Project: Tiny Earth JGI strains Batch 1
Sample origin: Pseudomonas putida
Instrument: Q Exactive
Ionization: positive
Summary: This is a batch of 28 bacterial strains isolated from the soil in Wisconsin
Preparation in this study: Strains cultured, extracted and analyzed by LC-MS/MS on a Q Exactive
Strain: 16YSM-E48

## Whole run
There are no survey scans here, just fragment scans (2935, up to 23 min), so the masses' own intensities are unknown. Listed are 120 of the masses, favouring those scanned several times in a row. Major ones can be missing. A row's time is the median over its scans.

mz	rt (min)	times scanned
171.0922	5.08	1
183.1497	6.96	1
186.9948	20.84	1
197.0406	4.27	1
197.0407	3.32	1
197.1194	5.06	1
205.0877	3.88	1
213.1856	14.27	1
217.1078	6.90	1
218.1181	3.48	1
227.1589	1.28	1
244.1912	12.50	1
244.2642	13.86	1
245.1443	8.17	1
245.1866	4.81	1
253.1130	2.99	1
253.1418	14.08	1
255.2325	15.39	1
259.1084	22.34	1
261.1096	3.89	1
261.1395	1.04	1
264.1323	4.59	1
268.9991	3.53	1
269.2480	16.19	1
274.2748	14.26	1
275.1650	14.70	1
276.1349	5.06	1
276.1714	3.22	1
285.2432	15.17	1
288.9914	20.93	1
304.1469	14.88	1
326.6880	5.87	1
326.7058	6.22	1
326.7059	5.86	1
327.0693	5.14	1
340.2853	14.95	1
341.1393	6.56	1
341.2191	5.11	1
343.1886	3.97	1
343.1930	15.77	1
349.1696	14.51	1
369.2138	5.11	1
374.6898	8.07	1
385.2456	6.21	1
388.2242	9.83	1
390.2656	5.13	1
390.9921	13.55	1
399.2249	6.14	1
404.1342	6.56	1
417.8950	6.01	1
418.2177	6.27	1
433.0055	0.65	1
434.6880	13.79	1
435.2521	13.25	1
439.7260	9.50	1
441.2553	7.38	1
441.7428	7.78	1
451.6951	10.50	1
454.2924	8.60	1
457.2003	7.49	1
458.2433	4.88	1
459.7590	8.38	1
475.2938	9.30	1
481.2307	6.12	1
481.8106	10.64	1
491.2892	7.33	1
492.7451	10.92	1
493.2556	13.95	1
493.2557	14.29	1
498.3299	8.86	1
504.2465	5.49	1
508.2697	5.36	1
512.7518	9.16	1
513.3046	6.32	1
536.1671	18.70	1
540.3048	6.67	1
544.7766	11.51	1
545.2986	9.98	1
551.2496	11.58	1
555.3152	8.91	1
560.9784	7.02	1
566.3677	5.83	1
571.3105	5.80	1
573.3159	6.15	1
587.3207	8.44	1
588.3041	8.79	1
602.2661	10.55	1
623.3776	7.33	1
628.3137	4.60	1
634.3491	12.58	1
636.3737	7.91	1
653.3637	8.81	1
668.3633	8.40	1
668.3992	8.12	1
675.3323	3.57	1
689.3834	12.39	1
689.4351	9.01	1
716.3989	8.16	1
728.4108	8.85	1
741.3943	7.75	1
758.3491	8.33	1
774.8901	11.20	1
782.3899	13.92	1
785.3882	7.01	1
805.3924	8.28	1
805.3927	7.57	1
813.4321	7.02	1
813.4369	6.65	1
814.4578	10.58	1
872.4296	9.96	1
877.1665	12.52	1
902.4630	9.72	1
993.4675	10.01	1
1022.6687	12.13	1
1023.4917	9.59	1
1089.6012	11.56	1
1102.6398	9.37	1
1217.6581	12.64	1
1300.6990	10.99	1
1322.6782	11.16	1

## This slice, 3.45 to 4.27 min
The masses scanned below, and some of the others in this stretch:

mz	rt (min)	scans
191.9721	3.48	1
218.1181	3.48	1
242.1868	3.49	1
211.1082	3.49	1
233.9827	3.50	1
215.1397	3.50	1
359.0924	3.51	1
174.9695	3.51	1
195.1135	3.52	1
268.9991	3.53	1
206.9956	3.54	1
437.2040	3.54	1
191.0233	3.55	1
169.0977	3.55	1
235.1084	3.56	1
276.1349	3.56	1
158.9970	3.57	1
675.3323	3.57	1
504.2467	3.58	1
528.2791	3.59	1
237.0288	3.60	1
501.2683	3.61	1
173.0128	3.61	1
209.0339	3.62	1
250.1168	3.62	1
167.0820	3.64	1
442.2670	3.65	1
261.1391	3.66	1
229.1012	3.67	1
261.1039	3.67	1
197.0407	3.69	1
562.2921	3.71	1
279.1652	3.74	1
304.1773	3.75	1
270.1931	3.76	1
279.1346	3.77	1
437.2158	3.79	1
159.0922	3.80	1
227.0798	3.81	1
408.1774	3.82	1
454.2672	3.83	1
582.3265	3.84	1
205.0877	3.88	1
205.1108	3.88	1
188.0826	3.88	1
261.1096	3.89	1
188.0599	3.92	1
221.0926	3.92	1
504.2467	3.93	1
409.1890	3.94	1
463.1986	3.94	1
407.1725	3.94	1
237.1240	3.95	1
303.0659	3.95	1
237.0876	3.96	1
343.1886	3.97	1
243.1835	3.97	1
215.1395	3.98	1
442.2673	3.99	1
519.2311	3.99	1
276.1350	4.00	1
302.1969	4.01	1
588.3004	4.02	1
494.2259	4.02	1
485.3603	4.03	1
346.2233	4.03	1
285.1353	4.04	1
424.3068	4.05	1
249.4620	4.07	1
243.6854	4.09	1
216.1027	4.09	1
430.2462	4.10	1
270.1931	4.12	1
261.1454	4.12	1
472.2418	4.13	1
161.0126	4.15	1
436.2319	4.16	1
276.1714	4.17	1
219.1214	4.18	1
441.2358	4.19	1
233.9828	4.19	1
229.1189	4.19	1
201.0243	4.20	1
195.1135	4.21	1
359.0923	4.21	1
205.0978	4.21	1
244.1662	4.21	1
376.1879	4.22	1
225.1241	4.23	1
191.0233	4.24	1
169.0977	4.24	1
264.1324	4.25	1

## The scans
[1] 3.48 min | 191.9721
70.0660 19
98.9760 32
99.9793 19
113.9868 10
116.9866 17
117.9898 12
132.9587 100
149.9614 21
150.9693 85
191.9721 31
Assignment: Reads as inorganic or metal-containing ion.

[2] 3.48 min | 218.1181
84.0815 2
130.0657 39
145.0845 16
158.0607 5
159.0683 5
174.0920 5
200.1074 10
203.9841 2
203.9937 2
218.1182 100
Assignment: C13H16NO2+; most likely C13H15NO2 as [M+H]+. No structure assigned. Class: Indoles and derivatives.
Fragment ions:
  84.0815 C5H10N+
  130.0657 C9H8N+ (C4H8O2 lost)
  158.0607 C10H8NO+ (C3H8O lost)
  159.0683 C10H9NO+•
  174.0920 C11H12NO+ (C2H4O lost)
  200.1074 C13H14NO+ (H2O lost)
  218.1182 precursor

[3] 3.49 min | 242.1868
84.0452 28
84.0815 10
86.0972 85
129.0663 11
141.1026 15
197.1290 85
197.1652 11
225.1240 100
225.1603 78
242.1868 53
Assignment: The ion is C12H24N3O2+. Class: Carboximidic acids and derivatives.
Fragment ions:
  84.0452 C4H6NO+
  84.0815 C5H10N+
  86.0972 C5H12N+
  129.0663 C5H9N2O2+
  141.1026 C7H13N2O+
  197.1290 C10H17N2O2+ (C2H7N lost)
  197.1652 C11H21N2O+ (CH3NO lost)
  225.1603 C12H21N2O2+ (NH3 lost)
  242.1868 precursor
Chance of each structure for C12H23N3O2 [M+H]+:
  3-(4-aminobutyl)-6-(2-methylpropyl)piperazine-2,5-dione, CC(C)CC1NC(=O)C(CCCCN)NC1=O 0.19
  3-(4-aminobutyl)-6-[(2S)-butan-2-yl]piperazine-2,5-dione, CCC(C)C1NC(=O)C(CCCCN)NC1=O (in silico) 0.04
  not listed 0.77

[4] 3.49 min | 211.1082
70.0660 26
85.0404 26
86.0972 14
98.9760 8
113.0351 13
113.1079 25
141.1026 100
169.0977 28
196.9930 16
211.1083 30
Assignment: The ion is C10H15N2O3+. Class: Carboxylic acids and derivatives.
Fragment ions:
  70.0660 C4H8N+
  85.0404 C3H5N2O+
  86.0972 C5H12N+
  113.0351 C4H5N2O2+ (C6H10O lost)
  113.1079 C6H13N2+ (C4H2O3 lost)
  141.1026 C7H13N2O+ (C3H2O2 lost)
  169.0977 C8H13N2O2+ (C2H2O lost)
  211.1083 precursor

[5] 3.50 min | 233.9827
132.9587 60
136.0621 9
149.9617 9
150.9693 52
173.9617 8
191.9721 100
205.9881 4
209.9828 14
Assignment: Reads as inorganic or metal-containing ion.

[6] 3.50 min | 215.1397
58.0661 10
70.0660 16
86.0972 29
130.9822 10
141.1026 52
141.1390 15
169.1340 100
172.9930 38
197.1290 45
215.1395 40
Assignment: C10H19N2O3+; most likely C10H18N2O3 as [M+H]+. No structure assigned.
Fragment ions:
  58.0661 C3H8N+
  70.0660 C4H8N+
  86.0972 C5H12N+
  141.1026 C7H13N2O+ (C3H6O2 lost)
  141.1390 C8H17N2+ (C2H2O3 lost)
  169.1340 C9H17N2O+ (CH2O2 lost)
  197.1290 C10H17N2O2+ (H2O lost)
  215.1395 precursor
Chance of each structure for C10H18N2O3 [M+H]+:
  CC(C)CC1NC(=O)C(C(C)O)NC1=O 0.13
  3-butan-2-yl-6-(1-hydroxyethyl)piperazine-2,5-dione, CCC(C)C1NC(=O)C(C(C)O)NC1=O (in silico) 0.07
  CC(C)CC1NC(C(C)C(=O)O)NC1=O 0.03
  not listed 0.77

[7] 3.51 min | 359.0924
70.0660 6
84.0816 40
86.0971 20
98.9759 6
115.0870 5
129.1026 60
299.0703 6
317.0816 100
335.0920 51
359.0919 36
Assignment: Neutral losses: C2H2O to 317.0816. By mass alone: 129.1026 C6H13N2O+, 115.0870 C5H11N2O+, 86.0971 C5H12N+, 84.0816 C5H10N+. Formula: undetermined. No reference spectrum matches.

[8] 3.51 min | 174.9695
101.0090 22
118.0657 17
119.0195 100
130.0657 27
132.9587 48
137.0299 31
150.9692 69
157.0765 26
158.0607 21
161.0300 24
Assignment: Likely iron adduct ion: FeC4H7O4+.

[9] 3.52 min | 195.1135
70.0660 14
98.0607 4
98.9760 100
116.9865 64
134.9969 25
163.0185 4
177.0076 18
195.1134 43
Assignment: Best ion formula, uncertain: C10H15N2O2+. Much of the strong signal is not assigned to this ion.

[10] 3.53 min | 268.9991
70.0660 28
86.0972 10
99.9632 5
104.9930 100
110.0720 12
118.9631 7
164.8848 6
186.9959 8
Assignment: Likely salt cluster ion: C6H9O6Na4+.

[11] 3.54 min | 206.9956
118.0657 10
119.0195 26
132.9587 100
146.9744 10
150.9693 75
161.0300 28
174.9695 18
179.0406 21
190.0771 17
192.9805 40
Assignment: Neutral losses: CH4O to 174.9695, C2H4O2 to 146.9744. Formula: undetermined. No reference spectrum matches.

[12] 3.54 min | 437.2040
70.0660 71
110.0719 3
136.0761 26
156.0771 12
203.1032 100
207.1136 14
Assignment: C20H29N4O7+; most likely C20H28N4O7 as [M+H]+. No structure assigned.
Fragment ions:
  70.0660 C4H8N+
  136.0761 C8H10NO+
  156.0771 C6H10N3O2+
  203.1032 C8H15N2O4+
  207.1136 C11H15N2O2+
Chance of each structure for C20H28N4O7 [M+H]+:
  CC(NC(=O)C(N)Cc1ccc(O)cc1)C(=O)N1CCCC1C(=O)NC(CO)C(=O)O (in silico) 0.10
  CC(N)C(=O)NC(Cc1ccc(O)cc1)C(=O)N1CCCC1C(=O)NC(CO)C(=O)O (in silico) 0.06
  not listed 0.84

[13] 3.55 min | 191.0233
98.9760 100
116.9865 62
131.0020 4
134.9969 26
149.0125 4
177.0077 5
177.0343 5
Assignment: Likely calcium adduct ion: CaC5H11O5+.

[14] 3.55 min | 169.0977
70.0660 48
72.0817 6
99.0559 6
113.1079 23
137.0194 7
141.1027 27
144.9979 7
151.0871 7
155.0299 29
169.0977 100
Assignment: C8H13N2O2+; most likely C8H12N2O2 as [M+H]+. No structure assigned.
Fragment ions:
  70.0660 C4H8N+ (C4H5NO2 lost)
  72.0817 C4H10N+ (C4H3NO2 lost)
  99.0559 C4H7N2O+ (C4H6O lost)
  113.1079 C6H13N2+ (C2O2 lost)
  141.1027 C7H13N2O+ (CO lost)
  151.0871 C8H11N2O+ (H2O lost)
  169.0977 precursor
Chance of each structure for C8H12N2O2 [M+H]+:
  Cyclo(-Ala-Pro), CC1N=C(O)C2CCCN2C1=O 0.28
  not listed 0.72

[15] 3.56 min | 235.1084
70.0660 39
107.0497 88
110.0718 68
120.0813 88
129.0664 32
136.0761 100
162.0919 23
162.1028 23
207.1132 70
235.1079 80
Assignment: C12H15N2O3+; most likely C12H14N2O3 as [M+H]+. No structure assigned. Class: Carboxylic acids and derivatives.
Fragment ions:
  70.0660 C4H8N+
  107.0497 C7H7O+
  120.0813 C8H10N+
  129.0664 C5H9N2O2+
  136.0761 C8H10NO+ (C4H5NO2 lost)
  162.0919 C10H12NO+ (C2H3NO2 lost)
  207.1132 C11H15N2O2+ (CO lost)
  235.1079 precursor
Chance of each structure for C12H14N2O3 [M+H]+:
  cyclo(L-Tyr-Ala), CC1NC(=O)C(Cc2ccc(O)cc2)NC1=O 0.42
  CYCLO(-PHE-SER), O=C1NC(Cc2ccccc2)C(=O)NC1CO 0.03
  not listed 0.55

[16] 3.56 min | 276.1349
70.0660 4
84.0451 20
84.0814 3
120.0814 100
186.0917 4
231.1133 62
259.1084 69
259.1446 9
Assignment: The ion is C14H18N3O3+.
Fragment ions:
  84.0451 C4H6NO+
  120.0814 C8H10N+
  186.0917 C12H12NO+ (C2H6N2O2 lost)
  231.1133 C13H15N2O2+ (CH3NO lost)
  259.1084 C14H15N2O3+ (NH3 lost)

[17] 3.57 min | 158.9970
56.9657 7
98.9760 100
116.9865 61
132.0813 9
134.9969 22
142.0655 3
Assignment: Reads as inorganic or metal-containing ion.

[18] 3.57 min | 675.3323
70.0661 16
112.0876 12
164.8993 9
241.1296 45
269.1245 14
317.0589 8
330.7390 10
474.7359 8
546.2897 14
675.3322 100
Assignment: Neutral losses: C5H7NO3 to 546.2897. By mass alone: 112.0876 C5H10N3+. Formula: undetermined. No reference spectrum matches.

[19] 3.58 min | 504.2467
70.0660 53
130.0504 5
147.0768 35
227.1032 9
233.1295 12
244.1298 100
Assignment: The ion is C24H34N5O7+.
Fragment ions:
  70.0660 C4H8N+
  130.0504 C5H8NO3+
  147.0768 C5H11N2O3+
  227.1032 C10H15N2O4+
  233.1295 C13H17N2O2+
  244.1298 C10H18N3O4+

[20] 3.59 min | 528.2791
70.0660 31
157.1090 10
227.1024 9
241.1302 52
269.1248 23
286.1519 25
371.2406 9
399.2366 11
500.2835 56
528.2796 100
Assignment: Best ion formula, uncertain: C22H38N7O8+.
Fragment ions:
  70.0660 C4H8N+
  157.1090 C6H13N4O+
  227.1024 C8H13N5O3+•
  241.1302 C10H17N4O3+
  286.1519 C11H20N5O4+
  399.2366 C17H31N6O5+
  500.2835 C21H38N7O7+ (CO lost)
  528.2796 precursor

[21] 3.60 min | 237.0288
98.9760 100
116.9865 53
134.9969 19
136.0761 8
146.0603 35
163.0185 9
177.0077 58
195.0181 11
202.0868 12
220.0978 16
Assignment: Likely calcium adduct ion: CaC7H12NO4Na+.

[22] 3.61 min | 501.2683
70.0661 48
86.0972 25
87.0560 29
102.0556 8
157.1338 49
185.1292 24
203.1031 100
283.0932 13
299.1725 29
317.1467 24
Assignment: C21H37N6O8+; most likely C21H36N6O8 as [M+H]+. No structure assigned. Class: Polypeptides.
Fragment ions:
  70.0661 C4H8N+
  86.0972 C5H12N+
  87.0560 C3H7N2O+
  102.0556 C4H8NO2+
  157.1338 C8H17N2O+
  185.1292 C9H17N2O2+
  203.1031 C8H15N2O4+
  283.0932 C12H15N2O6+
  299.1725 C13H23N4O4+
  317.1467 C12H21N4O6+
Chance of each structure for C21H36N6O8 [M+H]+:
  CC(C)CC(NC(=O)C(C)N)C(=O)NC(CC(N)=O)C(=O)N1CCCC1C(=O)NC(CO)C(=O)O (in silico) 0.16
  CC(C)CC(NC(=O)C(C)N)C(=O)NC(CC(N)=O)C(=O)NC(CO)C(=O)N1CCCC1C(=O)O 0.03
  not listed 0.81

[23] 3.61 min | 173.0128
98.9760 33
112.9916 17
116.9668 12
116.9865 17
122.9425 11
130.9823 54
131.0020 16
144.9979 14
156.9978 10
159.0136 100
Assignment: Neutral losses: C2H2O to 131.0020, C2H4O2 to 112.9916. Formula: undetermined. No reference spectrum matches.

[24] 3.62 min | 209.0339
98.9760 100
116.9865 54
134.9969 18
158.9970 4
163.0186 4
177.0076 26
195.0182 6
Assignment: Likely calcium adduct ion: CaC5H13O6+.

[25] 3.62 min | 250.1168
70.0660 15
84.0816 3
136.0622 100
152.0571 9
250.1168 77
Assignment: The ion is C10H17N3NaO3+. This ion alone may not settle the call.

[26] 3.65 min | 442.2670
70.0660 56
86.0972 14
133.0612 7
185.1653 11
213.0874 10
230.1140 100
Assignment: C20H36N5O6+; most likely C20H35N5O6 as [M+H]+. No structure assigned.
Fragment ions:
  70.0660 C4H8N+
  86.0972 C5H12N+
  133.0612 C4H9N2O3+
  185.1653 C10H21N2O+
  213.0874 C9H13N2O4+
  230.1140 C9H16N3O4+
Chance of each structure for C20H35N5O6 [M+H]+:
  CC(C)CC(N)C(=O)NC(C(=O)N1CCCC1C(=O)NC(CC(N)=O)C(=O)O)C(C)C (in silico) 0.07
  CCC(C)C(N)C(=O)NC(C(=O)N1CCCC1C(=O)NC(CC(N)=O)C(=O)O)C(C)C (in silico) 0.04
  not listed 0.89

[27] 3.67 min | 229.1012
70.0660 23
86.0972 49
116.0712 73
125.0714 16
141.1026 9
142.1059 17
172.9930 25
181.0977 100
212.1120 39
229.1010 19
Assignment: C10H17N2O2S+; most likely C10H16N2O2S as [M+H]+. No structure assigned. Class: Carboxylic acids and derivatives.
Fragment ions:
  70.0660 C4H8N+
  86.0972 C5H12N+
  116.0712 C5H10NO2+
  125.0714 C6H9N2O+
  141.1026 C7H13N2O+ (C3H4OS lost)
  181.0977 C9H13N2O2+ (CH4S lost)
  229.1010 precursor
Chance of each structure for C10H16N2O2S [M+H]+:
  cyclo(methionylpropyl), CSCCC1NC(=O)C2CCCN2C1=O 0.30
  not listed 0.70

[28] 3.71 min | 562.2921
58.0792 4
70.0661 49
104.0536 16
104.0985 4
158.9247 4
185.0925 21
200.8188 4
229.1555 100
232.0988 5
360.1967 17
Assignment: C24H44N5O8S+; most likely C24H43N5O8S as [M+H]+. No structure assigned.
Fragment ions:
  70.0661 C4H8N+
  104.0536 C4H10NS+
  185.0925 C8H13N2O3+
  229.1555 C11H21N2O3+
  360.1967 C16H30N3O4S+
Chance of each structure for C24H43N5O8S [M+H]+:
  CSCCC(NC(=O)C(NC(=O)C(N)C(C)O)C(C)O)C(=O)N1CCCC1C(=O)NC(CC(C)C)C(=O)O (in silico) 0.07
  CCC(C)C(NC(=O)C1CCCN1C(=O)C(CCSC)NC(=O)C(NC(=O)C(N)C(C)O)C(C)O)C(=O)O (in silico) 0.05
  not listed 0.88

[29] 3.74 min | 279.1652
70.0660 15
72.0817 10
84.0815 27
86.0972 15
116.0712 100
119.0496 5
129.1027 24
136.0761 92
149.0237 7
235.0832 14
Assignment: By mass alone: 129.1027 C6H13N2O+, 116.0712 C5H10NO2+, 86.0972 C5H12N+, 84.0815 C5H10N+. Formula: undetermined. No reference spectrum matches.

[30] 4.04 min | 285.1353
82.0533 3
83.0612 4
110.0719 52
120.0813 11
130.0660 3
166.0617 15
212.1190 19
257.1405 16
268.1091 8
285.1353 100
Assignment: [M+H]+ of C15H16N4O2; probably CYCLO(-HIS-PHE), O=C1NC(Cc2cnc[nH]2)C(=O)NC1Cc1ccccc1 or a near isomer. Class: Carboxylic acids and derivatives.
Fragment ions:
  83.0612 C4H7N2+
  110.0719 C5H8N3+
  120.0813 C8H10N+
  130.0660 C9H8N+
  166.0617 C7H8N3O2+
  212.1190 C13H14N3+ (C2H3NO2 lost)
  257.1405 C14H17N4O+ (CO lost)
  268.1091 C15H14N3O2+ (NH3 lost)
  285.1353 precursor

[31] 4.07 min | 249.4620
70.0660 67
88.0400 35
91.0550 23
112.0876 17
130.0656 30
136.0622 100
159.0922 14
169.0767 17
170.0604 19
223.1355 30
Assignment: Formula: undetermined. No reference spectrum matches.

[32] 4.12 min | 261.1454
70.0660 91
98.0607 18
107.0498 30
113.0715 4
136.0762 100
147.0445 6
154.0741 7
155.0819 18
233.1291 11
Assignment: Tentatively gamma-Glutamylleucine, CC(C)CC(NC(=O)CCC(N)C(=O)O)C(=O)O or a related isomer (C11H20N2O5, [M+H]+). Class: Carboxylic acids and derivatives.
Fragment ions:
  70.0660 C4H8N+
  98.0607 C5H8NO+
  107.0498 C7H7O+
  136.0762 C8H10NO+
  147.0445 C9H7O2+
  155.0819 C7H11N2O2+
Chance of each structure for C11H20N2O5 [M+H]+:
  gamma-Glutamylleucine, CC(C)CC(NC(=O)CCC(N)C(=O)O)C(=O)O 0.21
  gamma-Glu-Ile, CCC(C)C(NC(=O)CCC(N)C(=O)O)C(=O)O 0.05
  not listed 0.74

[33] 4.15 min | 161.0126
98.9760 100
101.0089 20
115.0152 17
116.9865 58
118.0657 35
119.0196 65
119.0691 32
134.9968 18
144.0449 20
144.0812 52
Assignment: Likely magnesium adduct ion: MgC4H9O3S+.

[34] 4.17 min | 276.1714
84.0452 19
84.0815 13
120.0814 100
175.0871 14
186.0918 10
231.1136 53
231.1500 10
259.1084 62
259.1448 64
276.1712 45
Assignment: Best ion formula, uncertain: C15H22N3O2+.
Fragment ions:
  84.0452 C4H6NO+
  84.0815 C5H10N+
  120.0814 C8H10N+
  175.0871 C10H11N2O+
  186.0918 C12H12NO+ (C3H10N2O lost)
  231.1136 C13H15N2O2+ (C2H7N lost)
  231.1500 C14H19N2O+ (CH3NO lost)
  259.1448 C15H19N2O2+ (NH3 lost)
  276.1712 precursor
Chance of each structure for C15H21N3O2 [M+H]+:
  3-(4-aminobutyl)-6-benzylpiperazine-2,5-dione, NCCCCC1NC(=O)C(Cc2ccccc2)NC1=O 0.33
  not listed 0.67

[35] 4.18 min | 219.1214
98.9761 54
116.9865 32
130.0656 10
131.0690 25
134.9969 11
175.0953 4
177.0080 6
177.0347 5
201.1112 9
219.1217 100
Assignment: Best ion formula, uncertain: C13H16NO2+. The selected precursor is its M+1 isotope peak.

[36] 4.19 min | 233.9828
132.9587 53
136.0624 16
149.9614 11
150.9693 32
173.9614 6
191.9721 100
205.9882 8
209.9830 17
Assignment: Reads as inorganic or metal-containing ion.

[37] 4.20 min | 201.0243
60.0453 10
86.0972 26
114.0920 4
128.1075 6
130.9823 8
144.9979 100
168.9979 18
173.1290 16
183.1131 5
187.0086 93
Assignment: Neutral losses: CH4O to 168.9979. Formula: undetermined. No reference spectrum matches.

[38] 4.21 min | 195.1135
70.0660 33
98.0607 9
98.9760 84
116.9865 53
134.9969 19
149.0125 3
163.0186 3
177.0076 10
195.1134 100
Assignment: Best ion formula, uncertain: C10H15N2O2+. Much of the strong signal is not assigned to this ion.

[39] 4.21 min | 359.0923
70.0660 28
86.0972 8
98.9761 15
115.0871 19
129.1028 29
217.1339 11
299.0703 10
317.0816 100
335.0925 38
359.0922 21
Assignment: Neutral losses: C2H2O to 317.0816. By mass alone: 129.1028 C6H13N2O+, 115.0871 C5H11N2O+, 86.0972 C5H12N+. Formula: undetermined. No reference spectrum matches.

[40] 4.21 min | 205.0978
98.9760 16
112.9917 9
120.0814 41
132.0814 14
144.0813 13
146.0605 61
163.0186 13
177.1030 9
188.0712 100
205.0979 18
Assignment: C11H13N2O2+; most likely C11H12N2O2 as [M+H]+. No structure assigned. A better scan would help confirm this.
Fragment ions:
  120.0814 C8H10N+ (C3H3NO2 lost)
  132.0814 C9H10N+ (C2H3NO2 lost)
  144.0813 C10H10N+ (CH3NO2 lost)
  146.0605 C9H8NO+ (C2H5NO lost)
  177.1030 C10H13N2O+ (CO lost)
  188.0712 C11H10NO2+ (NH3 lost)
  205.0979 precursor
Chance of each structure for C11H12N2O2 [M+H]+:
  Tryptophan, NC(Cc1c[nH]c2ccccc12)C(=O)O 0.23
  2-(1H-indol-3-ylmethylamino)acetic acid, O=C(O)CNCc1c[nH]c2ccccc12 0.17
  not listed 0.60

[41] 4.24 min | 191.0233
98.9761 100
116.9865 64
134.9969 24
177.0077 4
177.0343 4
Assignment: Likely calcium adduct ion: CaC5H11O5+.

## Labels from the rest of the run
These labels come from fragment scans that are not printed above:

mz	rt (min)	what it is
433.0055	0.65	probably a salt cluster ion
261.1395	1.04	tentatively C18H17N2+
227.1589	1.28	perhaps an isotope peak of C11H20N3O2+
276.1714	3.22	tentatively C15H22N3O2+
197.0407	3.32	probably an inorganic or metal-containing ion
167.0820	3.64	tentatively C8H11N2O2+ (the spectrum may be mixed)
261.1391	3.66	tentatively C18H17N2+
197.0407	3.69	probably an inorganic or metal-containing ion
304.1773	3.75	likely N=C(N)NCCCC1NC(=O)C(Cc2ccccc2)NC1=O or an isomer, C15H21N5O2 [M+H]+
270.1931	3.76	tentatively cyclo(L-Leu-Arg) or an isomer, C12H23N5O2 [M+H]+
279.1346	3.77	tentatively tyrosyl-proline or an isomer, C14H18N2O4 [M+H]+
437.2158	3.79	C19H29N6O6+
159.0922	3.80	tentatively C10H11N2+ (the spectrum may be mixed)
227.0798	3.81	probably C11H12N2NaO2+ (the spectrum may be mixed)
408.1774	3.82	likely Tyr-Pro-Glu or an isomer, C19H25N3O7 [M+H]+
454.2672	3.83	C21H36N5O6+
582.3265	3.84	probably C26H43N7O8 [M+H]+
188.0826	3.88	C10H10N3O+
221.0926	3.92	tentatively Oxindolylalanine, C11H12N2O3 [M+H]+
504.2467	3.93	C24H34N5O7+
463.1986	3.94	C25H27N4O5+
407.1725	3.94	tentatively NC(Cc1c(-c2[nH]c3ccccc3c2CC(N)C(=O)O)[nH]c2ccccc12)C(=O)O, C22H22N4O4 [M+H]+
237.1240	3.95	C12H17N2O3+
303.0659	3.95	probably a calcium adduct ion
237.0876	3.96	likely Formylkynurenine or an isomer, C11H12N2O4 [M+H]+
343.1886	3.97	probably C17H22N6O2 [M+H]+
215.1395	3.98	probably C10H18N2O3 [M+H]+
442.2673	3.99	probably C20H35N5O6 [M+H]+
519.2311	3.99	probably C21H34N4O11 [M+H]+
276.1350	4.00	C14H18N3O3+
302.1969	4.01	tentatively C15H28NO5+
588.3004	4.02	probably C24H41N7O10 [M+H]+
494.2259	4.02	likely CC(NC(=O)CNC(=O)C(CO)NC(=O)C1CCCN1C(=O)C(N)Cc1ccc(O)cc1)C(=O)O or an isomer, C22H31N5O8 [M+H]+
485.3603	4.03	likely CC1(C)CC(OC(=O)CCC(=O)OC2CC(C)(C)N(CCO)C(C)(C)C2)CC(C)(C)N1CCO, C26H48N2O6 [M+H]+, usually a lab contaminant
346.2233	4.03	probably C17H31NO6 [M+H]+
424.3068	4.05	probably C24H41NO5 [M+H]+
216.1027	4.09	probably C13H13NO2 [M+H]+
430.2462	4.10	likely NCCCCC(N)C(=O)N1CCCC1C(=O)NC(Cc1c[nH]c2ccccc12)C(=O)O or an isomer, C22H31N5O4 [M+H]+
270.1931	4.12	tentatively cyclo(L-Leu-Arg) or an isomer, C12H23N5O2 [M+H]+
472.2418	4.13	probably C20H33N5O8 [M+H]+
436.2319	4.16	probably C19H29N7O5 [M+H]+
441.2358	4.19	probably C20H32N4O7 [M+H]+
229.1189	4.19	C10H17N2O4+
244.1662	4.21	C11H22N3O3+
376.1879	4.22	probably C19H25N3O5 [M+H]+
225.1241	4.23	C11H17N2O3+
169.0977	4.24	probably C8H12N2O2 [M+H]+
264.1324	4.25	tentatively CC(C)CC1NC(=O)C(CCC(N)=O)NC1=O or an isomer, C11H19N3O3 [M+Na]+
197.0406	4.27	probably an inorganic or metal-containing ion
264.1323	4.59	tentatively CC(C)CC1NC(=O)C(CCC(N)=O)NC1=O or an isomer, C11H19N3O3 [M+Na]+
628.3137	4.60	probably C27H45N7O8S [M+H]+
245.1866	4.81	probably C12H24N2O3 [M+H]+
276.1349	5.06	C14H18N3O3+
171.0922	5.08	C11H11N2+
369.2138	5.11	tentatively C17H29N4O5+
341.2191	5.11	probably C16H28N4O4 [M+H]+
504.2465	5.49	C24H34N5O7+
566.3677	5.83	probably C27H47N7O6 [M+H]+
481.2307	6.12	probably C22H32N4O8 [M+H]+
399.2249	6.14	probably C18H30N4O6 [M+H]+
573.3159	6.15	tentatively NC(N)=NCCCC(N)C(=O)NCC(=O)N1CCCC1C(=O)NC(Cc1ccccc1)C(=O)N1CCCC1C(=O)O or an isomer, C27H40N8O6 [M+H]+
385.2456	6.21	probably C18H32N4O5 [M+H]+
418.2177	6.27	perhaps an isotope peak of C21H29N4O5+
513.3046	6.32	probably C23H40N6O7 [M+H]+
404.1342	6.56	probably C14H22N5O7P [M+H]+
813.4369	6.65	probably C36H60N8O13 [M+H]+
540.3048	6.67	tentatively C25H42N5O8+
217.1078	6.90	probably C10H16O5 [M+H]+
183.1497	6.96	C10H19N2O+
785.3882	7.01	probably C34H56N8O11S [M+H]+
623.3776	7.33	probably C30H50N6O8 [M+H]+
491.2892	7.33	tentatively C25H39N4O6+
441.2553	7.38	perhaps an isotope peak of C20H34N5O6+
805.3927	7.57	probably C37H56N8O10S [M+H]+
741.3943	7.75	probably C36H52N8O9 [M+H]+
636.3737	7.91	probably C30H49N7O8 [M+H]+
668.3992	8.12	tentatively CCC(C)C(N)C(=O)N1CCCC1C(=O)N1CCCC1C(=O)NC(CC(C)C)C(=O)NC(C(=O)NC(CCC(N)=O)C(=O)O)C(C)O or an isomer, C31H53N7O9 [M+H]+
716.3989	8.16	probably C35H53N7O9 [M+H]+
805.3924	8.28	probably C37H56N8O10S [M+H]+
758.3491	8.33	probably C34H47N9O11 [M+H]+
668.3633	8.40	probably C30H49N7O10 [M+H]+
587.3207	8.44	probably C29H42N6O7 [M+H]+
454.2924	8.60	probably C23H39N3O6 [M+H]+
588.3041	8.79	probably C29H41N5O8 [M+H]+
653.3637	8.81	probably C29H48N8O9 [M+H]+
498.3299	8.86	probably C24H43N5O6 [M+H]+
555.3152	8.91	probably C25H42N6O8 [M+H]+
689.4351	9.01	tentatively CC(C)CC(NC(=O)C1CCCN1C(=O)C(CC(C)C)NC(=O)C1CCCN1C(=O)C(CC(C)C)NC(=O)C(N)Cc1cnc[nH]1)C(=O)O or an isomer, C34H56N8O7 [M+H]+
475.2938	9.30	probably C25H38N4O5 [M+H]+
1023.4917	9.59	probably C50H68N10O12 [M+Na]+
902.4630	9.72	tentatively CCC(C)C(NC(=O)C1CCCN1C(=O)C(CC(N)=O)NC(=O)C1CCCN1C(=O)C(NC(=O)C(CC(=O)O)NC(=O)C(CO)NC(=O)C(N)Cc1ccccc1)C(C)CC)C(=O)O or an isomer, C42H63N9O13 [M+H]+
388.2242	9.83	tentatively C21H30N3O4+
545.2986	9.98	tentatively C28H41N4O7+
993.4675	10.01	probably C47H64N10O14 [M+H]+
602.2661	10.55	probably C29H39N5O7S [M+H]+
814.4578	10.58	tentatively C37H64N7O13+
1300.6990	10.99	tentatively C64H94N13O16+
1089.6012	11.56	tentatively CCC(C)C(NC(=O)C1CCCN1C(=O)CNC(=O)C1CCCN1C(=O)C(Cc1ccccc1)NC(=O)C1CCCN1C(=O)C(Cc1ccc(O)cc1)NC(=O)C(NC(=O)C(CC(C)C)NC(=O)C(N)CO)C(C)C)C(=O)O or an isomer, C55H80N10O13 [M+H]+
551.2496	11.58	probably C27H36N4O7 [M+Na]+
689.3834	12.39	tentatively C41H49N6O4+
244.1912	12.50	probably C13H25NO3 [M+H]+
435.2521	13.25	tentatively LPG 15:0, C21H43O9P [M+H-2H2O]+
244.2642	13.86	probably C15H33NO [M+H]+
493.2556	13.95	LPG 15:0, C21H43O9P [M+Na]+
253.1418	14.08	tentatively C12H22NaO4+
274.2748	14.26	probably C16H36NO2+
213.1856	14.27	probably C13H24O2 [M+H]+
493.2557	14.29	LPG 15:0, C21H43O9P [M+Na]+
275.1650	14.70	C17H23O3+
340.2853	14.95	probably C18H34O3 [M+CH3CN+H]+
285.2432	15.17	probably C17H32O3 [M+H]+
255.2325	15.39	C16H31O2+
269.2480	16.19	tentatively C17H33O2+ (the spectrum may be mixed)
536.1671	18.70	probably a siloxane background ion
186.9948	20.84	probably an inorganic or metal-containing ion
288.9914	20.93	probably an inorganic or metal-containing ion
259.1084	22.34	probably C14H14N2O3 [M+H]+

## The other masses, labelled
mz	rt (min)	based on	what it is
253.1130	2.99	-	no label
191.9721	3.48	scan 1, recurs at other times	probably an inorganic or metal-containing ion (perhaps background, or a peak's tail)
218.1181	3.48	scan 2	probably C13H15NO2 [M+H]+
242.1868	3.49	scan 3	C12H24N3O2+
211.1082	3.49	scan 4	C10H15N2O3+
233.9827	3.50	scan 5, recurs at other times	probably an inorganic or metal-containing ion (perhaps background, or a peak's tail)
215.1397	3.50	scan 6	probably C10H18N2O3 [M+H]+
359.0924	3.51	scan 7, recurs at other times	no label (perhaps background, or a peak's tail)
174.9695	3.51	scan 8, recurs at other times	probably an iron adduct ion (perhaps background, or a peak's tail)
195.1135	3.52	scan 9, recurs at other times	tentatively C10H15N2O2+ (the spectrum may be mixed) (perhaps background, or a peak's tail)
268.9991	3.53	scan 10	probably a salt cluster ion
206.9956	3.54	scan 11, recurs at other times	no label (perhaps background, or a peak's tail)
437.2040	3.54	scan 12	probably C20H28N4O7 [M+H]+
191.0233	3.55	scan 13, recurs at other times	probably a calcium adduct ion (perhaps background, or a peak's tail)
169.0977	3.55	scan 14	probably C8H12N2O2 [M+H]+
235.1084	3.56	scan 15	probably C12H14N2O3 [M+H]+
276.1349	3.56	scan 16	C14H18N3O3+
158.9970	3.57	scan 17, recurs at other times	probably an inorganic or metal-containing ion (perhaps background, or a peak's tail)
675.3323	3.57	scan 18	no label
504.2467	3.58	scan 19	C24H34N5O7+
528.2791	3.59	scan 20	tentatively C22H38N7O8+
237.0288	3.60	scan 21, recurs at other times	probably a calcium adduct ion (perhaps background, or a peak's tail)
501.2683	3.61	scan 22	probably C21H36N6O8 [M+H]+
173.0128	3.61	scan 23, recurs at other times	no label (perhaps background, or a peak's tail)
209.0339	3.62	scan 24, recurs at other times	probably a calcium adduct ion (perhaps background, or a peak's tail)
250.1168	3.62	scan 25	probably C10H17N3NaO3+
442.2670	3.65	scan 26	probably C20H35N5O6 [M+H]+
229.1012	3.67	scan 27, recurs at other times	probably C10H16N2O2S [M+H]+ (perhaps background, or a peak's tail)
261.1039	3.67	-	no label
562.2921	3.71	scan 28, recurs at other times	probably C24H43N5O8S [M+H]+ (perhaps background, or a peak's tail)
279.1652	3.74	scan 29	no label
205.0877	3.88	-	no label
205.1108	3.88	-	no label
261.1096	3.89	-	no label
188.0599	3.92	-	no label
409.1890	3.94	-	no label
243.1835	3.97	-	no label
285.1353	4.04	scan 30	likely CYCLO(-HIS-PHE) or an isomer, C15H16N4O2 [M+H]+
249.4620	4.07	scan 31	no label
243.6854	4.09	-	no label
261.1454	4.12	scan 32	tentatively gamma-Glutamylleucine or an isomer, C11H20N2O5 [M+H]+
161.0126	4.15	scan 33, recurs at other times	probably a magnesium adduct ion (perhaps background, or a peak's tail)
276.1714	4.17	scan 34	tentatively C15H22N3O2+
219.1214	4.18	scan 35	perhaps an isotope peak of C13H16NO2+
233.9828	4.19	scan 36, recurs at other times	probably an inorganic or metal-containing ion (perhaps background, or a peak's tail)
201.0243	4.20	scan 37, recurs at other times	no label (perhaps background, or a peak's tail)
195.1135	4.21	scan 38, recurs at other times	tentatively C10H15N2O2+ (the spectrum may be mixed) (perhaps background, or a peak's tail)
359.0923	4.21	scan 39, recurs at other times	no label (perhaps background, or a peak's tail)
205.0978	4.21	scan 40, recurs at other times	probably C11H12N2O2 [M+H]+ (perhaps background, or a peak's tail)
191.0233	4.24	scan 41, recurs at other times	probably a calcium adduct ion (perhaps background, or a peak's tail)
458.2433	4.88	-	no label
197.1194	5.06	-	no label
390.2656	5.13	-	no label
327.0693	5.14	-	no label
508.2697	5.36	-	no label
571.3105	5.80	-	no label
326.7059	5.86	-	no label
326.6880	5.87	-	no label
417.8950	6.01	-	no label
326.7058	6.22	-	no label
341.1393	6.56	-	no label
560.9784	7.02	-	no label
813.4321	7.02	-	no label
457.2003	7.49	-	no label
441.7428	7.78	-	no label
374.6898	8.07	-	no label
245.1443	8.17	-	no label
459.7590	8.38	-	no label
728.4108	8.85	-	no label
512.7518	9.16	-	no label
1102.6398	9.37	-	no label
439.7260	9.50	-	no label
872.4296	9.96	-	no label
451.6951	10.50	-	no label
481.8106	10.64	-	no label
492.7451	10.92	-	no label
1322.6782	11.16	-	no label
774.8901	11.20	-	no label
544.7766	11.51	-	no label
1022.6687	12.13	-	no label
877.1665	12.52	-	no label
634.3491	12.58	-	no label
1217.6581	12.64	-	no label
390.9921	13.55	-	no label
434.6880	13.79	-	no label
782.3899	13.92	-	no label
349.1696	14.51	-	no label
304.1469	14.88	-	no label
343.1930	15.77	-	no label